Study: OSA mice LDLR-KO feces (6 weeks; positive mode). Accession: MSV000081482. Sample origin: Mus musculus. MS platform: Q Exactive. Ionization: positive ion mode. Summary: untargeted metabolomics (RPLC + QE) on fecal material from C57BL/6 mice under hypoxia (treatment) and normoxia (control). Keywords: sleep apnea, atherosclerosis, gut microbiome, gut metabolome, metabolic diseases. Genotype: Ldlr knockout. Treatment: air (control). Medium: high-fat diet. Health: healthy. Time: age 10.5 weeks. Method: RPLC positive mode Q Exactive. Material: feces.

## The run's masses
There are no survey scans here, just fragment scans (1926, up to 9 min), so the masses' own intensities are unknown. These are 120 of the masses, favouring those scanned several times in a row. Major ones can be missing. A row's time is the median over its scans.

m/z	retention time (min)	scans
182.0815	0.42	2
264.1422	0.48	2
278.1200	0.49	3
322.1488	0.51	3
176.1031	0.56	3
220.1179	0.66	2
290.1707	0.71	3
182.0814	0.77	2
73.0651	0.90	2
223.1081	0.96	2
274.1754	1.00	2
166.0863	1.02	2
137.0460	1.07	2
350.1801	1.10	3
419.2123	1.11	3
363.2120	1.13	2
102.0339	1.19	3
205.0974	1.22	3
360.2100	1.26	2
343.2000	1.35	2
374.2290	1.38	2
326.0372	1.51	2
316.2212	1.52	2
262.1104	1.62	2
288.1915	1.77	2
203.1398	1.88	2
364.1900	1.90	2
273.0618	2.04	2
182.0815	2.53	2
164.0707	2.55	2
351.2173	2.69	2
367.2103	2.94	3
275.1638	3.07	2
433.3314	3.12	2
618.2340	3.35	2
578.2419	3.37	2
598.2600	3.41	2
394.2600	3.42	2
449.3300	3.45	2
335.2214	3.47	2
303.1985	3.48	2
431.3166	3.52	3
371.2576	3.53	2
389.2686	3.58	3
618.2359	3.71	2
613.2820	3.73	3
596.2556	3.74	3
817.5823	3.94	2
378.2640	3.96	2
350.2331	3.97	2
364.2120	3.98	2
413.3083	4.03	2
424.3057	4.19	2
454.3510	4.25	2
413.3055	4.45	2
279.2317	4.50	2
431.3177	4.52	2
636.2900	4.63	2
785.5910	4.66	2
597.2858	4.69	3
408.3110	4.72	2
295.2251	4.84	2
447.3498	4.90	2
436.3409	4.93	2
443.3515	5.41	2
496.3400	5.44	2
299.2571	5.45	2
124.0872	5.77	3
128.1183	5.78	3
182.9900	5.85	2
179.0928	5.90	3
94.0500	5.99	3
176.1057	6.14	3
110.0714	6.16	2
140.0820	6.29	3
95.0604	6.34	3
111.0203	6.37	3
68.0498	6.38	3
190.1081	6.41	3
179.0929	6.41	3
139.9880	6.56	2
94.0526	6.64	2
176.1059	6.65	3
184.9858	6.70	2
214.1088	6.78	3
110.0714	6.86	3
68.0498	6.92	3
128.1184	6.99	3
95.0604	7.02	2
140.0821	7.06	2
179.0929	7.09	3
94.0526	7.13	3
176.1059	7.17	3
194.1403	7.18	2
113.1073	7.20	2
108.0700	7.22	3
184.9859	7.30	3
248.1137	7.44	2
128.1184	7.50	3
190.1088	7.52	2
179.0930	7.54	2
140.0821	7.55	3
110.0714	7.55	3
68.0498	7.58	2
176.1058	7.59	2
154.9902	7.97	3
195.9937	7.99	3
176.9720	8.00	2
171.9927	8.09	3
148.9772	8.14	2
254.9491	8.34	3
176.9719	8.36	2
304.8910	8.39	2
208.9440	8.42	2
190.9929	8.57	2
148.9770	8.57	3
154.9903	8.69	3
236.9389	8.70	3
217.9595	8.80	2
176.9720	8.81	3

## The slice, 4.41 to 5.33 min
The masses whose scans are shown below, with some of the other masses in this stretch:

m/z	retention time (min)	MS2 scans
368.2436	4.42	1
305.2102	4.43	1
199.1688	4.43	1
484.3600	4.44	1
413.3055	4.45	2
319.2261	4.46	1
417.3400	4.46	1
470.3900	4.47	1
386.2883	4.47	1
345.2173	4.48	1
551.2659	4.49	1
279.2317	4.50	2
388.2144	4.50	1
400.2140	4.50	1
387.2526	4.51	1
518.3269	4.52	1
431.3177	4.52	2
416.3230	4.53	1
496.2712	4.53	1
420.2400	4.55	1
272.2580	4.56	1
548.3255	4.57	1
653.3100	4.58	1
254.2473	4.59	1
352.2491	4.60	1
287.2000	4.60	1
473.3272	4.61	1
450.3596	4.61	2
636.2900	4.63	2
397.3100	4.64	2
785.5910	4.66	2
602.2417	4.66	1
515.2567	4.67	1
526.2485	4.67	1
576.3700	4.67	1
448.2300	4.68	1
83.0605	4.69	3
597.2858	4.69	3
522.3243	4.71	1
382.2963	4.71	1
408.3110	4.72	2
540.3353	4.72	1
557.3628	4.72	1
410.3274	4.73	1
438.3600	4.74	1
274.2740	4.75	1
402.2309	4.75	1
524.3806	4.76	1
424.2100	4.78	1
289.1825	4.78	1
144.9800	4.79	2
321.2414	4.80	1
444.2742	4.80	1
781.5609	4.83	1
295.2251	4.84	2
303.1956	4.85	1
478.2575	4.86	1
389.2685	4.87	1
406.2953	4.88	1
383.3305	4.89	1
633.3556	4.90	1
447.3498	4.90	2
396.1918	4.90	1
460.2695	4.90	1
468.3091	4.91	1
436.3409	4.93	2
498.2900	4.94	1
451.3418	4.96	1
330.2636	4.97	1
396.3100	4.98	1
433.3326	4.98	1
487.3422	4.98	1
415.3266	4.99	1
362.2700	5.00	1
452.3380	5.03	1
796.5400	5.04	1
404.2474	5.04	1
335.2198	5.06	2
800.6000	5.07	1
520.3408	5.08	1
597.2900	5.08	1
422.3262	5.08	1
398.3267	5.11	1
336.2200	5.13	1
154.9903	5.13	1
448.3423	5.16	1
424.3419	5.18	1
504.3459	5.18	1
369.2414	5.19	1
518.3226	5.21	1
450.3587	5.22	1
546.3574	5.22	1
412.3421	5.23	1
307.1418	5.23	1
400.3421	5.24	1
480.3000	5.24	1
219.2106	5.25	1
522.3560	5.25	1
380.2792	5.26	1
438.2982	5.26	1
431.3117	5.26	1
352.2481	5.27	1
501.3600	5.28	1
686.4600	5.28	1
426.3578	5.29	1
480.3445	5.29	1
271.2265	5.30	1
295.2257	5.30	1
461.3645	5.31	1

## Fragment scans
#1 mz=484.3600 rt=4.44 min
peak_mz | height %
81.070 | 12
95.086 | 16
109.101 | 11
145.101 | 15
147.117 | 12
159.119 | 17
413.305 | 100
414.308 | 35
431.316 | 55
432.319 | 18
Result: Ion C27H50NO6+, likely [M+NH4]+ of C27H46O6; structure open. Likely class: Steroids and steroid derivatives.
Peak formulas, by exact mass: 431.316: C27H43O4+; 413.305: C27H41O3+; 147.117: C11H15+; 145.101: C11H13+; 109.101: C8H13+; 95.086: C7H11+; 81.070: C6H9+
Possible structures for C27H46O6 [M+NH4]+ (probability): CC(CCC(O)C(C)C(=O)O)C1CCC2C3C(O)CC4CC(O)CCC4(C)C3CC(O)C12C 0.13; CC(CCCC(C)(O)C(=O)O)C1CCC2C3C(O)CC4CC(O)CCC4(C)C3CC(O)C12C 0.11; CC(CCC(O)C(C)C(=O)O)C1C(O)CC2C3C(O)CC4CC(O)CCC4(C)C3CCC21C 0.03; none of these 0.73

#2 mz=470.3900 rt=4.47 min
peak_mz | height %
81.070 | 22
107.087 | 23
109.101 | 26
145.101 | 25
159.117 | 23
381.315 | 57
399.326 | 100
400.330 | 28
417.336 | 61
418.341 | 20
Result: Small ions: 159.117 C12H15+, 145.101 C11H13+, 109.101 C8H13+, 107.087 C8H11+, 81.070 C6H9+.

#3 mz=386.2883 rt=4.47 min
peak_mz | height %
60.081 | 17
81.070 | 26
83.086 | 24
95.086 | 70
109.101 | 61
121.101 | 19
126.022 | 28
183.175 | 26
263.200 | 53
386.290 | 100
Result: Composition C21H40NO5+; not identified further.
Peak formulas, by exact mass: 386.290: C21H40NO5+ precursor; 183.175: C12H23O+; 121.101: C9H13+; 109.101: C8H13+; 95.086: C7H11+; 83.086: C6H11+; 81.070: C6H9+; 60.081: C3H10N+

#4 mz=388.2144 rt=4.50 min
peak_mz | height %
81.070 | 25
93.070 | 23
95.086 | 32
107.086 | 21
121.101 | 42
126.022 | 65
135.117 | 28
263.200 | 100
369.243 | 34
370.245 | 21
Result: Tentative composition C19H34NO5S+.
Peak formulas, by exact mass: 263.200: C17H27O2+; 135.117: C10H15+; 126.022: C2H8NO3S+; 121.101: C9H13+; 107.086: C8H11+; 95.086: C7H11+; 93.070: C7H9+; 81.070: C6H9+

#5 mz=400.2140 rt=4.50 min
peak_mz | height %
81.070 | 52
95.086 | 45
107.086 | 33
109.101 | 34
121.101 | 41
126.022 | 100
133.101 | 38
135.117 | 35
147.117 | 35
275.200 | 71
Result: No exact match. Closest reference: FA 18:3 amide of taurine ([M+H]+ 386.2360), shifted by +13.9793 (+O -H2). Formula C20H33NO5S, [M+H]+. Likely change: CH2 oxidized to a carbonyl. The link is tentative.
Peak formulas, by exact mass: 275.200: C18H27O2+; 147.117: C11H15+; 135.117: C10H15+; 133.101: C10H13+; 126.022: C2H8NO3S+; 121.101: C9H13+; 109.101: C8H13+; 107.086: C8H11+; 95.086: C7H11+; 81.070: C6H9+

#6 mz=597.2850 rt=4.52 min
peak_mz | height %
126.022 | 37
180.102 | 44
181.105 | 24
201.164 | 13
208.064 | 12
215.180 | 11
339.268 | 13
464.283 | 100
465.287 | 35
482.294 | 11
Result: Likely Taurochenodeoxycholic acid 3-sulfate, CC(CCC(=O)NCCS(=O)(=O)O)C1CCC2C3C(O)CC4CC(OS(=O)(=O)O)CCC4(C)C3CCC12C or a close isomer (C26H45NO9S2, [M+NH4]+). Likely class: Steroids and steroid derivatives.
Peak formulas, by exact mass: 482.294: C23H48NO5S2+; 339.268: C24H35O+; 215.180: C16H23+; 208.064: C7H14NO4S+; 201.164: C15H21+; 181.105: C11H17S+; 180.102: C10H14NO2+; 126.022: C2H8NO3S+
Possible structures for C26H45NO9S2 [M+NH4]+ (probability): Taurochenodeoxycholic acid 3-sulfate, CC(CCC(=O)NCCS(=O)(=O)O)C1CCC2C3C(O)CC4CC(OS(=O)(=O)O)CCC4(C)C3CCC12C 0.37; Taurochenodeoxycholic acid 7-sulfate, CC(CCC(=O)NCCS(=O)(=O)O)C1CCC2C3C(OS(=O)(=O)O)CC4CC(O)CCC4(C)C3CCC12C 0.12; taurodeoxycholic acid 3-sulfate, CC(CCC(=O)NCCS(=O)(=O)O)C1CCC2C3CCC4CC(OS(=O)(=O)O)CCC4(C)C3CC(O)C12C 0.09; none of these 0.42

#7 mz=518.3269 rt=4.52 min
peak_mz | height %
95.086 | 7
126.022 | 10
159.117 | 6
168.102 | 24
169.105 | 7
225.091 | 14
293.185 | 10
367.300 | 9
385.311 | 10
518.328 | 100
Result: Tentative composition C30H48NO4S+. A better scan would help confirm this.
Peak formulas, by exact mass: 518.328: C30H48NO4S+ precursor; 385.311: C26H41O2+; 225.091: C15H13O2+; 168.102: C9H14NO2+; 159.117: C12H15+; 126.022: C2H8NO3S+; 95.086: C7H11+

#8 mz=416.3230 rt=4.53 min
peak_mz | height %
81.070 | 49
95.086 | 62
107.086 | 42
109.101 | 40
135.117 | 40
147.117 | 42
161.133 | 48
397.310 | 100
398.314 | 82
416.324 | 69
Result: Composition C27H43O3+; not identified further. What was isolated is the M+1 isotope of that ion.

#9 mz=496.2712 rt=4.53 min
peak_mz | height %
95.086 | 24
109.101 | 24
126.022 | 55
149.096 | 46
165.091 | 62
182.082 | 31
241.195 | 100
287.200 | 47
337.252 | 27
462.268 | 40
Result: Small ions: 109.101 C8H13+, 95.086 C7H11+. Formula candidates: C26H42NO6S+ 0.49. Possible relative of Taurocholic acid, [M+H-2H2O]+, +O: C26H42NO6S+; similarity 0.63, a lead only.

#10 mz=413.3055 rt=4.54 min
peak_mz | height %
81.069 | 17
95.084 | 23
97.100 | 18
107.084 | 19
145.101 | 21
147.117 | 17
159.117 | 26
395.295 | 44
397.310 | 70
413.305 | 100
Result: Level 3: related to the [M+H-2H2O]+ ion of Latimerol, CC(CCCC(CO)CO)C1CCC2C3C(O)CC4CC(O)CCC4(C)C3CC(O)C12C, with -H4 (-4.0313 Da). That gives C27H41O3+. The link is tentative.
Peak formulas, by exact mass: 413.305: C27H41O3+ precursor; 395.295: C27H39O2+; 159.117: C12H15+; 147.117: C11H15+; 145.101: C11H13+

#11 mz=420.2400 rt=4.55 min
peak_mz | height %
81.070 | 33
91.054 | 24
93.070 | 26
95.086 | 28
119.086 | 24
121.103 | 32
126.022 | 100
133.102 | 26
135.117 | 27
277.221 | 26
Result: Ion C20H38NO6S+, likely [M+H]+ of C20H37NO6S; structure open.
Peak formulas, by exact mass: 277.221: C15H33O2S+; 135.117: C10H15+; 133.102: C10H13+; 126.022: C2H8NO3S+; 119.086: C9H11+; 95.086: C7H11+; 93.070: C7H9+; 91.054: C7H7+; 81.070: C6H9+

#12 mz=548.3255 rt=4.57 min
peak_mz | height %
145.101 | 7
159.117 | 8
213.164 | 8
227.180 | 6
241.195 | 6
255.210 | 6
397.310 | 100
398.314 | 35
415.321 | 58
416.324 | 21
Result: Ion C27H50NO8S+, likely [M+NH4]+ of C27H46O8S; structure open.

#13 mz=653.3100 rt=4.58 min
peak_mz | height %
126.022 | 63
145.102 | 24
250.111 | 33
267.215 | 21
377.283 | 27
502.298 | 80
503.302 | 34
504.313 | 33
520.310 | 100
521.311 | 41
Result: Small ions: 145.102 C11H13+.

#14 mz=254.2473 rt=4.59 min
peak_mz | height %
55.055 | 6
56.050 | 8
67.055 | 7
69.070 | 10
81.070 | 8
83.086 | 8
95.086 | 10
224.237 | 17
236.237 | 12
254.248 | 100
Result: Composition C16H32NO+; not identified further.
Peak formulas, by exact mass: 254.248: C16H32NO+ precursor; 236.237: C16H30N+; 224.237: C15H30N+; 95.086: C7H11+; 83.086: C6H11+; 81.070: C6H9+; 69.070: C5H9+; 67.055: C5H7+; 56.050: C3H6N+; 55.055: C4H7+

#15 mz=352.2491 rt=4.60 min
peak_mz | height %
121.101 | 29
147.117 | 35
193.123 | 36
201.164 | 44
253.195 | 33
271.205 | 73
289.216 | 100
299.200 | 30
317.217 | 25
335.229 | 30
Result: Tentative composition C20H34NO4+. A better scan would help confirm this.
Peak formulas, by exact mass: 299.200: C20H27O2+; 289.216: C19H29O2+; 271.205: C19H27O+; 253.195: C19H25+; 201.164: C15H21+; 193.123: C12H17O2+; 147.117: C11H15+; 121.101: C9H13+

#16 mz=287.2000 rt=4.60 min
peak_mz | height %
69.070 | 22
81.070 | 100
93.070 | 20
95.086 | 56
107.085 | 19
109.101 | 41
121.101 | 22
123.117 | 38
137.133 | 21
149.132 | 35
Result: Composition C19H27O2+; not identified further. A better scan would help confirm this.
Peak formulas, by exact mass: 149.132: C11H17+; 137.133: C10H17+; 123.117: C9H15+; 121.101: C9H13+; 109.101: C8H13+; 107.085: C8H11+; 95.086: C7H11+; 93.070: C7H9+; 81.070: C6H9+; 69.070: C5H9+

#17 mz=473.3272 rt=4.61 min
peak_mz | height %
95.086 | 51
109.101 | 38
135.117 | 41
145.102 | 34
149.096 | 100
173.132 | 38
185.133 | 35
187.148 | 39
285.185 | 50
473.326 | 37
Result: Ion C29H45O5+, likely [M+H]+ of C29H44O5; structure open.
Peak formulas, by exact mass: 473.326: C29H45O5+ precursor; 285.185: C19H25O2+; 187.148: C14H19+; 185.133: C14H17+; 173.132: C13H17+; 149.096: C10H13O+; 145.102: C11H13+; 135.117: C10H15+; 109.101: C8H13+; 95.086: C7H11+

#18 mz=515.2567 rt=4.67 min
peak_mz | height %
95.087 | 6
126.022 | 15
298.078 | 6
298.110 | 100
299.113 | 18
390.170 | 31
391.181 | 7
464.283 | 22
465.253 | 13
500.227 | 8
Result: Small ions: 95.087 C7H11+.

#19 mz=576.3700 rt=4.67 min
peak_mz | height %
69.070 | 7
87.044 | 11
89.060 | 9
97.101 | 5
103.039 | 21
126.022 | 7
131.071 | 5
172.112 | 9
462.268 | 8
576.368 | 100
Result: Small ions: 172.112 C12H14N+, 103.039 C4H7O3+, 97.101 C7H13+, 89.060 C4H9O2+, 87.044 C4H7O2+, 69.070 C5H9+. Often a marker: 89.060 (polyethylene glycol unit); isomers are possible.

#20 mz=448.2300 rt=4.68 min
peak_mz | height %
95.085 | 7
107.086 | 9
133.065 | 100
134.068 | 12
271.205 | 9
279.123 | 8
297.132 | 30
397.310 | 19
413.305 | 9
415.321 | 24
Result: Ion C24H34NO7+, likely [M+NH4]+ of C24H30O7; structure open. A better scan would help confirm this.
Peak formulas, by exact mass: 297.132: C15H21O6+; 279.123: C15H19O5+; 271.205: C19H27O+; 133.065: C9H9O+; 107.086: C8H11+; 95.085: C7H11+

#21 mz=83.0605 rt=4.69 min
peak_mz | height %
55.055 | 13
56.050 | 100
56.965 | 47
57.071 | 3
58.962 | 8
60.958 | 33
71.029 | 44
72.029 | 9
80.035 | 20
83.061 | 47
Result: Composition C4H7N2+; not identified further. A better scan would help confirm this.

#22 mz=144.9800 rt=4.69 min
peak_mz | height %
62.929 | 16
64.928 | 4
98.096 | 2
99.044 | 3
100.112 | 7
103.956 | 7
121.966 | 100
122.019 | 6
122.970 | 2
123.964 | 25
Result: Reads as inorganic or metal-containing ion.

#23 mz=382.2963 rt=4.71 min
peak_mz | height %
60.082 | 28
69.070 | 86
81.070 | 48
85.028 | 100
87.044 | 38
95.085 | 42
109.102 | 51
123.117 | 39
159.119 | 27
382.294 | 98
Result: Composition C22H40NO4+; not identified further.
Peak formulas, by exact mass: 382.294: C22H40NO4+ precursor; 123.117: C9H15+; 109.102: C8H13+; 95.085: C7H11+; 87.044: C4H7O2+; 85.028: C4H5O2+; 81.070: C6H9+; 69.070: C5H9+; 60.082: C3H10N+

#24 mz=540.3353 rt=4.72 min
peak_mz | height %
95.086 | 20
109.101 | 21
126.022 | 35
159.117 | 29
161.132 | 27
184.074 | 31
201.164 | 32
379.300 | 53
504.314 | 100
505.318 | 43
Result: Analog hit: trihydroxycholestanoic acid | CC(CCCC(C)C1CCC2C3C(O)CC4CC(O)CCC4(C)C3CC(O)C12C)C(=O)O | [M+H-H2O]+ | delta +107.0041 | +C2H5NO2S. Ion formula C29H50NO6S+. Treat the relationship as a lead only.
Peak formulas, by exact mass: 504.314: C29H46NO4S+; 379.300: C27H39O+; 201.164: C15H21+; 161.132: C12H17+; 159.117: C12H15+; 109.101: C8H13+; 95.086: C7H11+

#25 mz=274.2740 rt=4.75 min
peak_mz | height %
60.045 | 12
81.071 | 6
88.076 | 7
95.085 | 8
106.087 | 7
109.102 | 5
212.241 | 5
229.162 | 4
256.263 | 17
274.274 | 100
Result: Composition C16H36NO2+; not identified further.
Peak formulas, by exact mass: 274.274: C16H36NO2+ precursor; 256.263: C16H34NO+; 109.102: C8H13+; 106.087: C4H12NO2+; 95.085: C7H11+; 88.076: C4H10NO+; 81.071: C6H9+; 60.045: C2H6NO+

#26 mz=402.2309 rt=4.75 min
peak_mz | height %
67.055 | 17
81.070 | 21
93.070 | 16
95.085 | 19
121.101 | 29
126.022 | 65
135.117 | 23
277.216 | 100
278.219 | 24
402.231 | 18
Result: Tentatively the lipid FA 18:3;O amide of taurine (C20H35NO5S, [M+H]+).
Peak formulas, by exact mass: 402.231: C20H36NO5S+ precursor; 277.216: C18H29O2+; 135.117: C10H15+; 126.022: C2H8NO3S+; 121.101: C9H13+; 95.085: C7H11+; 93.070: C7H9+; 81.070: C6H9+; 67.055: C5H7+

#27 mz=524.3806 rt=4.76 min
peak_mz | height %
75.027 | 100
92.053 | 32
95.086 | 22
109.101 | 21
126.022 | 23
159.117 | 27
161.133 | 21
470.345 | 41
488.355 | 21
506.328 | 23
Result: Ion C30H54NO4S+, likely [M+H]+ of C30H53NO4S; structure open. Likely class: Steroids and steroid derivatives.
Peak formulas, by exact mass: 488.355: C30H50NO2S+; 470.345: C30H48NOS+; 161.133: C12H17+; 159.117: C12H15+; 126.022: C2H8NO3S+; 109.101: C8H13+; 95.086: C7H11+; 92.053: C3H10NS+; 75.027: C3H7S+
Possible structures for C30H53NO4S [M+H]+ (probability): CSCCNC(=O)C(C)CCCC(C)C1CCC2C3C(O)CC4CC(O)CCC4(C)C3CC(O)C12C (in silico) 0.22; none of these 0.78

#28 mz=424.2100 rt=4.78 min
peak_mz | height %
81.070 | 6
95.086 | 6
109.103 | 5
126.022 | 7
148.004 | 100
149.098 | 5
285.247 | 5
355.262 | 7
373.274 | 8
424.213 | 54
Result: Appears at about the same time as scan 26, and together they fit one molecule, C20H35NO5S, as [M+H]+ there and [M+Na]+ here. Without that clue: Small ions: 95.086 C7H11+, 81.070 C6H9+.

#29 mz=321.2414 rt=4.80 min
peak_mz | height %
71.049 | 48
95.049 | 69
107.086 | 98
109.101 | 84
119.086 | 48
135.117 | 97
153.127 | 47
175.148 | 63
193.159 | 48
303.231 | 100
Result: Level 3: related to the [M+H-H2O]+ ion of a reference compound, CC(C=O)=CCCC(C)C1CCC(C)C12CC=C(C)C(O)C2, with +H2O2 (+34.0055 Da). Ion formula C20H33O3+. The scaffold is a hypothesis.
Peak formulas, by exact mass: 303.231: C20H31O2+; 175.148: C13H19+; 135.117: C10H15+; 119.086: C9H11+; 109.101: C8H13+; 107.086: C8H11+; 71.049: C4H7O+

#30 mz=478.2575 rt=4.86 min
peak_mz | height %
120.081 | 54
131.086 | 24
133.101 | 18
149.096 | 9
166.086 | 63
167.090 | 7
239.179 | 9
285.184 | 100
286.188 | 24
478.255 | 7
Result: Ion C29H36NO5+, likely [M+H]+ of C29H35NO5; structure open.
Peak formulas, by exact mass: 478.255: C29H36NO5+ precursor; 285.184: C19H25O2+; 239.179: C18H23+; 166.086: C9H12NO2+; 149.096: C10H13O+; 133.101: C10H13+; 131.086: C10H11+; 120.081: C8H10N+

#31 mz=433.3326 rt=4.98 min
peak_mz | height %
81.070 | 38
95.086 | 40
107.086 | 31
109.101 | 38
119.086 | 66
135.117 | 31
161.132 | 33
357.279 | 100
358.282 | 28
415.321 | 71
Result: Level 3: related to the [M+H-H2O]+ ion of Methyl Deoxycholate, COC(=O)CCC(C)C1CCC2C3CCC4CC(O)CCC4(C)C3CC(O)C12C, with +C2H4O (+44.0262 Da). That gives C27H45O4+. The link is tentative.
Peak formulas, by exact mass: 415.321: C27H43O3+; 357.279: C24H37O2+; 161.132: C12H17+; 135.117: C10H15+; 119.086: C9H11+; 109.101: C8H13+; 107.086: C8H11+; 95.086: C7H11+; 81.070: C6H9+

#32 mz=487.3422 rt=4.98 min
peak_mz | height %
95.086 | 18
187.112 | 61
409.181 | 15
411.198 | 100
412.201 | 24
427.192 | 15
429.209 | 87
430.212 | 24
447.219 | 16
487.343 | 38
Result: Tentative composition C30H47O5+. Much of the strong signal is not assigned to this ion.

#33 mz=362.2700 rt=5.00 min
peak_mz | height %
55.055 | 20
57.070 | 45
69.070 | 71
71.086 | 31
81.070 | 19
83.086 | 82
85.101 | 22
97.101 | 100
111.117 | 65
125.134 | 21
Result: Formula only (level 4): ion C22H36NO3+; adduct uncertain.
Peak formulas, by exact mass: 111.117: C8H15+; 97.101: C7H13+; 85.101: C6H13+; 83.086: C6H11+; 81.070: C6H9+; 71.086: C5H11+; 69.070: C5H9+; 57.070: C4H9+; 55.055: C4H7+

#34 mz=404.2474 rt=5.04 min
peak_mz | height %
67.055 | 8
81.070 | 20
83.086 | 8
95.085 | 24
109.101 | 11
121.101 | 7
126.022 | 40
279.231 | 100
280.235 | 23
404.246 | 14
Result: Precursor ion composition C20H38NO5S+; no structure assigned.
Peak formulas, by exact mass: 404.246: C20H38NO5S+ precursor; 279.231: C18H31O2+; 126.022: C2H8NO3S+; 121.101: C9H13+; 109.101: C8H13+; 95.085: C7H11+; 83.086: C6H11+; 81.070: C6H9+; 67.055: C5H7+

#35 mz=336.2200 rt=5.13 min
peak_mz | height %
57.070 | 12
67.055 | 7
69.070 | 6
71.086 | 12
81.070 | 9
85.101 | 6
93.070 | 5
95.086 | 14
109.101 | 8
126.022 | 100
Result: Ion C16H34NO4S+, likely [M+H]+ of C16H33NO4S; structure open.
Peak formulas, by exact mass: 126.022: C2H8NO3S+; 109.101: C8H13+; 95.086: C7H11+; 93.070: C7H9+; 85.101: C6H13+; 81.070: C6H9+; 71.086: C5H11+; 69.070: C5H9+; 67.055: C5H7+; 57.070: C4H9+
Possible structures for C16H33NO4S [M+H]+ (probability): N-tetradecanoyl-taurine, CCCCCCCCCCCCCC(=O)NCCS(=O)(=O)O 0.49; none of these 0.51

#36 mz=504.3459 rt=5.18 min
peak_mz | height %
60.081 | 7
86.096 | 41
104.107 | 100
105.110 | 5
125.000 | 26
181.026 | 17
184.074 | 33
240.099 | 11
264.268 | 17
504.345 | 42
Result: Ion C26H51NO6P+, likely [M+H]+ of C26H50NO6P; structure open.
Peak formulas, by exact mass: 504.345: C26H51NO6P+ precursor; 264.268: C18H34N+; 240.099: C8H19NO5P+; 184.074: C5H15NO4P+; 181.026: C5H10O5P+; 125.000: C2H6O4P+; 104.107: C5H14NO+; 86.096: C5H12N+; 60.081: C3H10N+

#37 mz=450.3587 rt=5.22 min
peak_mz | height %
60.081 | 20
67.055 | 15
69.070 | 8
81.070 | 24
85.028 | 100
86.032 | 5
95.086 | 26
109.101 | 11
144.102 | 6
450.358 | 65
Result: CAR 20:3, C27H47NO4, [M+H]+; acylcarnitine by its class-specific fragments. The chain is known only by its carbons and double bonds.
Peak formulas, by exact mass: 144.102: C7H14NO2+; 109.101: C8H13+; 95.086: C7H11+; 85.028: C4H5O2+; 81.070: C6H9+; 69.070: C5H9+; 67.055: C5H7+; 60.081: C3H10N+

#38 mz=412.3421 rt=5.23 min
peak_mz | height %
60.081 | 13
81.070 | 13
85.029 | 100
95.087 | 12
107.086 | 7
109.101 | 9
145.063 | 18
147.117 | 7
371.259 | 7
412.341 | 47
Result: acylcarnitine; CAR 17:1; C24H45NO4; [M+H]+.
Peak formulas, by exact mass: 412.341: C24H46NO4+ precursor; 147.117: C11H15+; 109.101: C8H13+; 107.086: C8H11+; 95.087: C7H11+; 85.029: C4H5O2+; 81.070: C6H9+; 60.081: C3H10N+

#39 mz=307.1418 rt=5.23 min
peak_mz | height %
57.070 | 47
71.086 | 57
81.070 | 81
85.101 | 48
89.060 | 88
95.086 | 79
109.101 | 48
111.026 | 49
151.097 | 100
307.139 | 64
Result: Small ions: 109.101 C8H13+, 95.086 C7H11+, 89.060 C4H9O2+, 85.101 C6H13+, 81.070 C6H9+, 71.086 C5H11+, 57.070 C4H9+. Often a marker: 89.060 (polyethylene glycol unit); isomers are possible.

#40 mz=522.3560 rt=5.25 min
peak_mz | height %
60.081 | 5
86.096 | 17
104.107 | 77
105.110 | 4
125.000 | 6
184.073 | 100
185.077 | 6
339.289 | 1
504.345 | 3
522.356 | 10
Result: lysophosphatidylcholine; LPC 18:1; C26H52NO7P; [M+H]+.
Peak formulas, by exact mass: 522.356: C26H53NO7P+ precursor; 184.073: C5H15NO4P+; 125.000: C2H6O4P+; 104.107: C5H14NO+; 86.096: C5H12N+; 60.081: C3H10N+

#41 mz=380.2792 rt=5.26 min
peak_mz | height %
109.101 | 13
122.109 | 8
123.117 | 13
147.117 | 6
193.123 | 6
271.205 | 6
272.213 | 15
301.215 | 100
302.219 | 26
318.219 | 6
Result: Composition C22H38NO4+; not identified further.
Peak formulas, by exact mass: 301.215: C20H29O2+; 272.213: C19H28O+•; 271.205: C19H27O+; 193.123: C12H17O2+; 147.117: C11H15+; 123.117: C9H15+; 109.101: C8H13+

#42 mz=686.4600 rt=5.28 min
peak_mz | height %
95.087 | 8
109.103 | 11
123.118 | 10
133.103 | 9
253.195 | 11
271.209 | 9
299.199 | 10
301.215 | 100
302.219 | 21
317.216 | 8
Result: Small ions: 95.087 C7H11+.

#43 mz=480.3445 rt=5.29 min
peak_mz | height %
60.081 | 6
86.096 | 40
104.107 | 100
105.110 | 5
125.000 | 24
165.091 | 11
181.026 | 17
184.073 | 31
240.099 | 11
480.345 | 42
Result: Composition C24H51NO6P+; not identified further.
Peak formulas, by exact mass: 480.345: C24H51NO6P+ precursor; 240.099: C8H19NO5P+; 184.073: C5H15NO4P+; 181.026: C5H10O5P+; 165.091: C10H13O2+; 125.000: C2H6O4P+; 104.107: C5H14NO+; 86.096: C5H12N+; 60.081: C3H10N+

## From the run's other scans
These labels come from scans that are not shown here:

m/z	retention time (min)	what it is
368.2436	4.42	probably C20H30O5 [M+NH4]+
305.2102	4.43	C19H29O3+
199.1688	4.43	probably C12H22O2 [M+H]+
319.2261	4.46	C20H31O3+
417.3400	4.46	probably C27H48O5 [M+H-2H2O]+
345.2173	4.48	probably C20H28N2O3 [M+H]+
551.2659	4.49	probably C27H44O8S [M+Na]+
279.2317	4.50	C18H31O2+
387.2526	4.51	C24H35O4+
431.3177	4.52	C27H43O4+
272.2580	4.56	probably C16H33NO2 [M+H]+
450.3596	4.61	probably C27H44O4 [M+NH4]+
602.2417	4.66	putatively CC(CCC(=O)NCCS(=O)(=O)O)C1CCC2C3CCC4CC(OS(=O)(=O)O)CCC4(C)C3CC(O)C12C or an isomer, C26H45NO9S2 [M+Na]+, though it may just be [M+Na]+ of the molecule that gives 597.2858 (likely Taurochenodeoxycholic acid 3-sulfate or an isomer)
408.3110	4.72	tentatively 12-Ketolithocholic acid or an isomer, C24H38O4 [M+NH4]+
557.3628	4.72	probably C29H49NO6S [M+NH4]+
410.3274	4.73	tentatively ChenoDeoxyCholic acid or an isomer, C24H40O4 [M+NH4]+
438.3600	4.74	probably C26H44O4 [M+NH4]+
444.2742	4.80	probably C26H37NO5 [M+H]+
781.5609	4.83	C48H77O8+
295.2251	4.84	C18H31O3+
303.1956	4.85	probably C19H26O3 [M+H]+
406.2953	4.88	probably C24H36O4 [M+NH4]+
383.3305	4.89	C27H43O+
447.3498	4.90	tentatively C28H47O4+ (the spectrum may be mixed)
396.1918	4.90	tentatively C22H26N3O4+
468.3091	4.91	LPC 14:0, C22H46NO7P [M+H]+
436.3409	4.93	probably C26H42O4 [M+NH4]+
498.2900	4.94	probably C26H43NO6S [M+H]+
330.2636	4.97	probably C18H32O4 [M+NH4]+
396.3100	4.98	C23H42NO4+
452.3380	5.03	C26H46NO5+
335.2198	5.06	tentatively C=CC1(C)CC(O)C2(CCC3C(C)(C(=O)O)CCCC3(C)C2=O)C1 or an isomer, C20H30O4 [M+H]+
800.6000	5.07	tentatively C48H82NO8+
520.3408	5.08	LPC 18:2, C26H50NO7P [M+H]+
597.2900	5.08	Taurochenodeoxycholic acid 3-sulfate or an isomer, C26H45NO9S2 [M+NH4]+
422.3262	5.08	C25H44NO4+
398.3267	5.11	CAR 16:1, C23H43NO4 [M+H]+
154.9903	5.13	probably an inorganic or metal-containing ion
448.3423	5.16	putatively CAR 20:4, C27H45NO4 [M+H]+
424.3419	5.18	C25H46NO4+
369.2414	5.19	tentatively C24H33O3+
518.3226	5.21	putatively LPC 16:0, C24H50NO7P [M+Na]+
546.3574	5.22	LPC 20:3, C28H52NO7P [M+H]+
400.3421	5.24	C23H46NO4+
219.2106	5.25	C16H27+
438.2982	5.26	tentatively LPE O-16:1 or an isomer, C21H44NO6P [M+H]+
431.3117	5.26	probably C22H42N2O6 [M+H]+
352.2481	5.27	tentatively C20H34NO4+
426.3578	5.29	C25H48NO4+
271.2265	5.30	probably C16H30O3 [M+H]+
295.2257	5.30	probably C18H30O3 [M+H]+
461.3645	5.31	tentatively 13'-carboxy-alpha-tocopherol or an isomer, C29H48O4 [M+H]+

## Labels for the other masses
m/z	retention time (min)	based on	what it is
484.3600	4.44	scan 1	probably C27H46O6 [M+NH4]+
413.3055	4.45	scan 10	C27H41O3+
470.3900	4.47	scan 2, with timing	probably [M+NH4]+ of the molecule that gives 417.3400 (C27H48O5)
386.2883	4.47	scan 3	C21H40NO5+
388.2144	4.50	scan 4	tentatively C19H34NO5S+
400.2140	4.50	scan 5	probably C20H33NO5S [M+H]+
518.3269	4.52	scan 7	tentatively C30H48NO4S+
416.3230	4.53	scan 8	perhaps an isotope peak of C27H43O3+
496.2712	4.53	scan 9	unknown
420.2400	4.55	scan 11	probably C20H37NO6S [M+H]+
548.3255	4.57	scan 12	probably C27H46O8S [M+NH4]+
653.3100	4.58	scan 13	unknown
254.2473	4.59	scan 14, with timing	probably [M+H-H2O]+ of the molecule that gives 272.2580 (C16H33NO2)
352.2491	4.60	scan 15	tentatively C20H34NO4+
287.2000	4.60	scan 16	probably C19H27O2+
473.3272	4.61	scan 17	probably C29H44O5 [M+H]+
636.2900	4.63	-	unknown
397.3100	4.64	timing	probably [M+H-2H2O]+ of the molecule that gives 450.3596 (C27H44O4)
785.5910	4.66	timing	probably [2M+H]+ of the molecule that gives 410.3274 (tentatively ChenoDeoxyCholic acid or an isomer)
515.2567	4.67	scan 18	unknown
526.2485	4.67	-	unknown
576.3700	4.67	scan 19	unknown
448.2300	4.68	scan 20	probably C24H30O7 [M+NH4]+
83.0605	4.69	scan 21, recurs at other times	probably C4H7N2+ (perhaps background, or a peak's tail)
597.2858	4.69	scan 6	likely Taurochenodeoxycholic acid 3-sulfate or an isomer, C26H45NO9S2 [M+NH4]+
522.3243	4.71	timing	probably [M+H-H2O]+ of the molecule that gives 557.3628 (C29H49NO6S)
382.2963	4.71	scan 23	C22H40NO4+
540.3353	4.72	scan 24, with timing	probably [M+H]+ of the molecule that gives 557.3628 (C29H49NO6S)
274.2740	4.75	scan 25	C16H36NO2+
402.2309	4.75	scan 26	tentatively FA 18:3;O amide of taurine, C20H35NO5S [M+H]+
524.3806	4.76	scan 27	probably C30H53NO4S [M+H]+
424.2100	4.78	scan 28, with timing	probably [M+Na]+ of the molecule that gives 402.2309 (tentatively FA 18:3;O amide of taurine)
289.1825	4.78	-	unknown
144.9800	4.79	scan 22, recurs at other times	probably an inorganic or metal-containing ion (perhaps background, or a peak's tail)
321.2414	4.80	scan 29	C20H33O3+
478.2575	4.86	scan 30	probably C29H35NO5 [M+H]+
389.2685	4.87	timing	probably [M+H]+ of the molecule that gives 406.2953 (C24H36O4)
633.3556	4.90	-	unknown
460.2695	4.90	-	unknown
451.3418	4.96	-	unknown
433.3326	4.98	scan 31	C27H45O4+
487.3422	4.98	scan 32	tentatively C30H47O5+ (the spectrum may be mixed)
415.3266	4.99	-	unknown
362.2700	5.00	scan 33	C22H36NO3+
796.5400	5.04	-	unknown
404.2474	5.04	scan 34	C20H38NO5S+
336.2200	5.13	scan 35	probably C16H33NO4S [M+H]+
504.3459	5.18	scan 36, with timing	probably [M+H-H2O]+ of the molecule that gives 522.3560 (LPC 18:1)
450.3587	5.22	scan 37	CAR 20:3, C27H47NO4 [M+H]+
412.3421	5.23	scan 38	CAR 17:1, C24H45NO4 [M+H]+
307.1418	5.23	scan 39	unknown
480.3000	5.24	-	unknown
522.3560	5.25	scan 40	LPC 18:1, C26H52NO7P [M+H]+
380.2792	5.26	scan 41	C22H38NO4+
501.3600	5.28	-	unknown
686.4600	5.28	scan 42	unknown
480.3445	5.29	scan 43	C24H51NO6P+

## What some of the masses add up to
- At 4.46 min, 2 masses probably come from one molecule, C27H48O5: 417.3400 [M+H-2H2O]+ and 470.3900 [M+NH4]+.
- At 4.56 min, 2 masses probably come from one molecule, C16H33NO2: 272.2580 [M+H]+ and 254.2473 [M+H-H2O]+.
- At 4.61 min, 2 masses probably come from one molecule, C27H44O4: 450.3596 [M+NH4]+ and 397.3100 [M+H-2H2O]+.
- At 4.72 min, 3 masses probably come from one molecule, C29H49NO6S: 557.3628 [M+NH4]+, 540.3353 [M+H]+ and 522.3243 [M+H-H2O]+.
- At 4.73 min, 2 masses probably come from one molecule, tentatively ChenoDeoxyCholic acid or an isomer (C24H40O4): 410.3274 [M+NH4]+ and 785.5910 [2M+H]+.
- At 4.75 min, 2 masses probably come from one molecule, tentatively FA 18:3;O amide of taurine (C20H35NO5S): 402.2309 [M+H]+ and 424.2100 [M+Na]+.
- At 4.88 min, 2 masses probably come from one molecule, C24H36O4: 406.2953 [M+NH4]+ and 389.2685 [M+H]+.
- At 5.25 min, 2 masses probably come from one molecule, LPC 18:1 (C26H52NO7P): 522.3560 [M+H]+ and 504.3459 [M+H-H2O]+.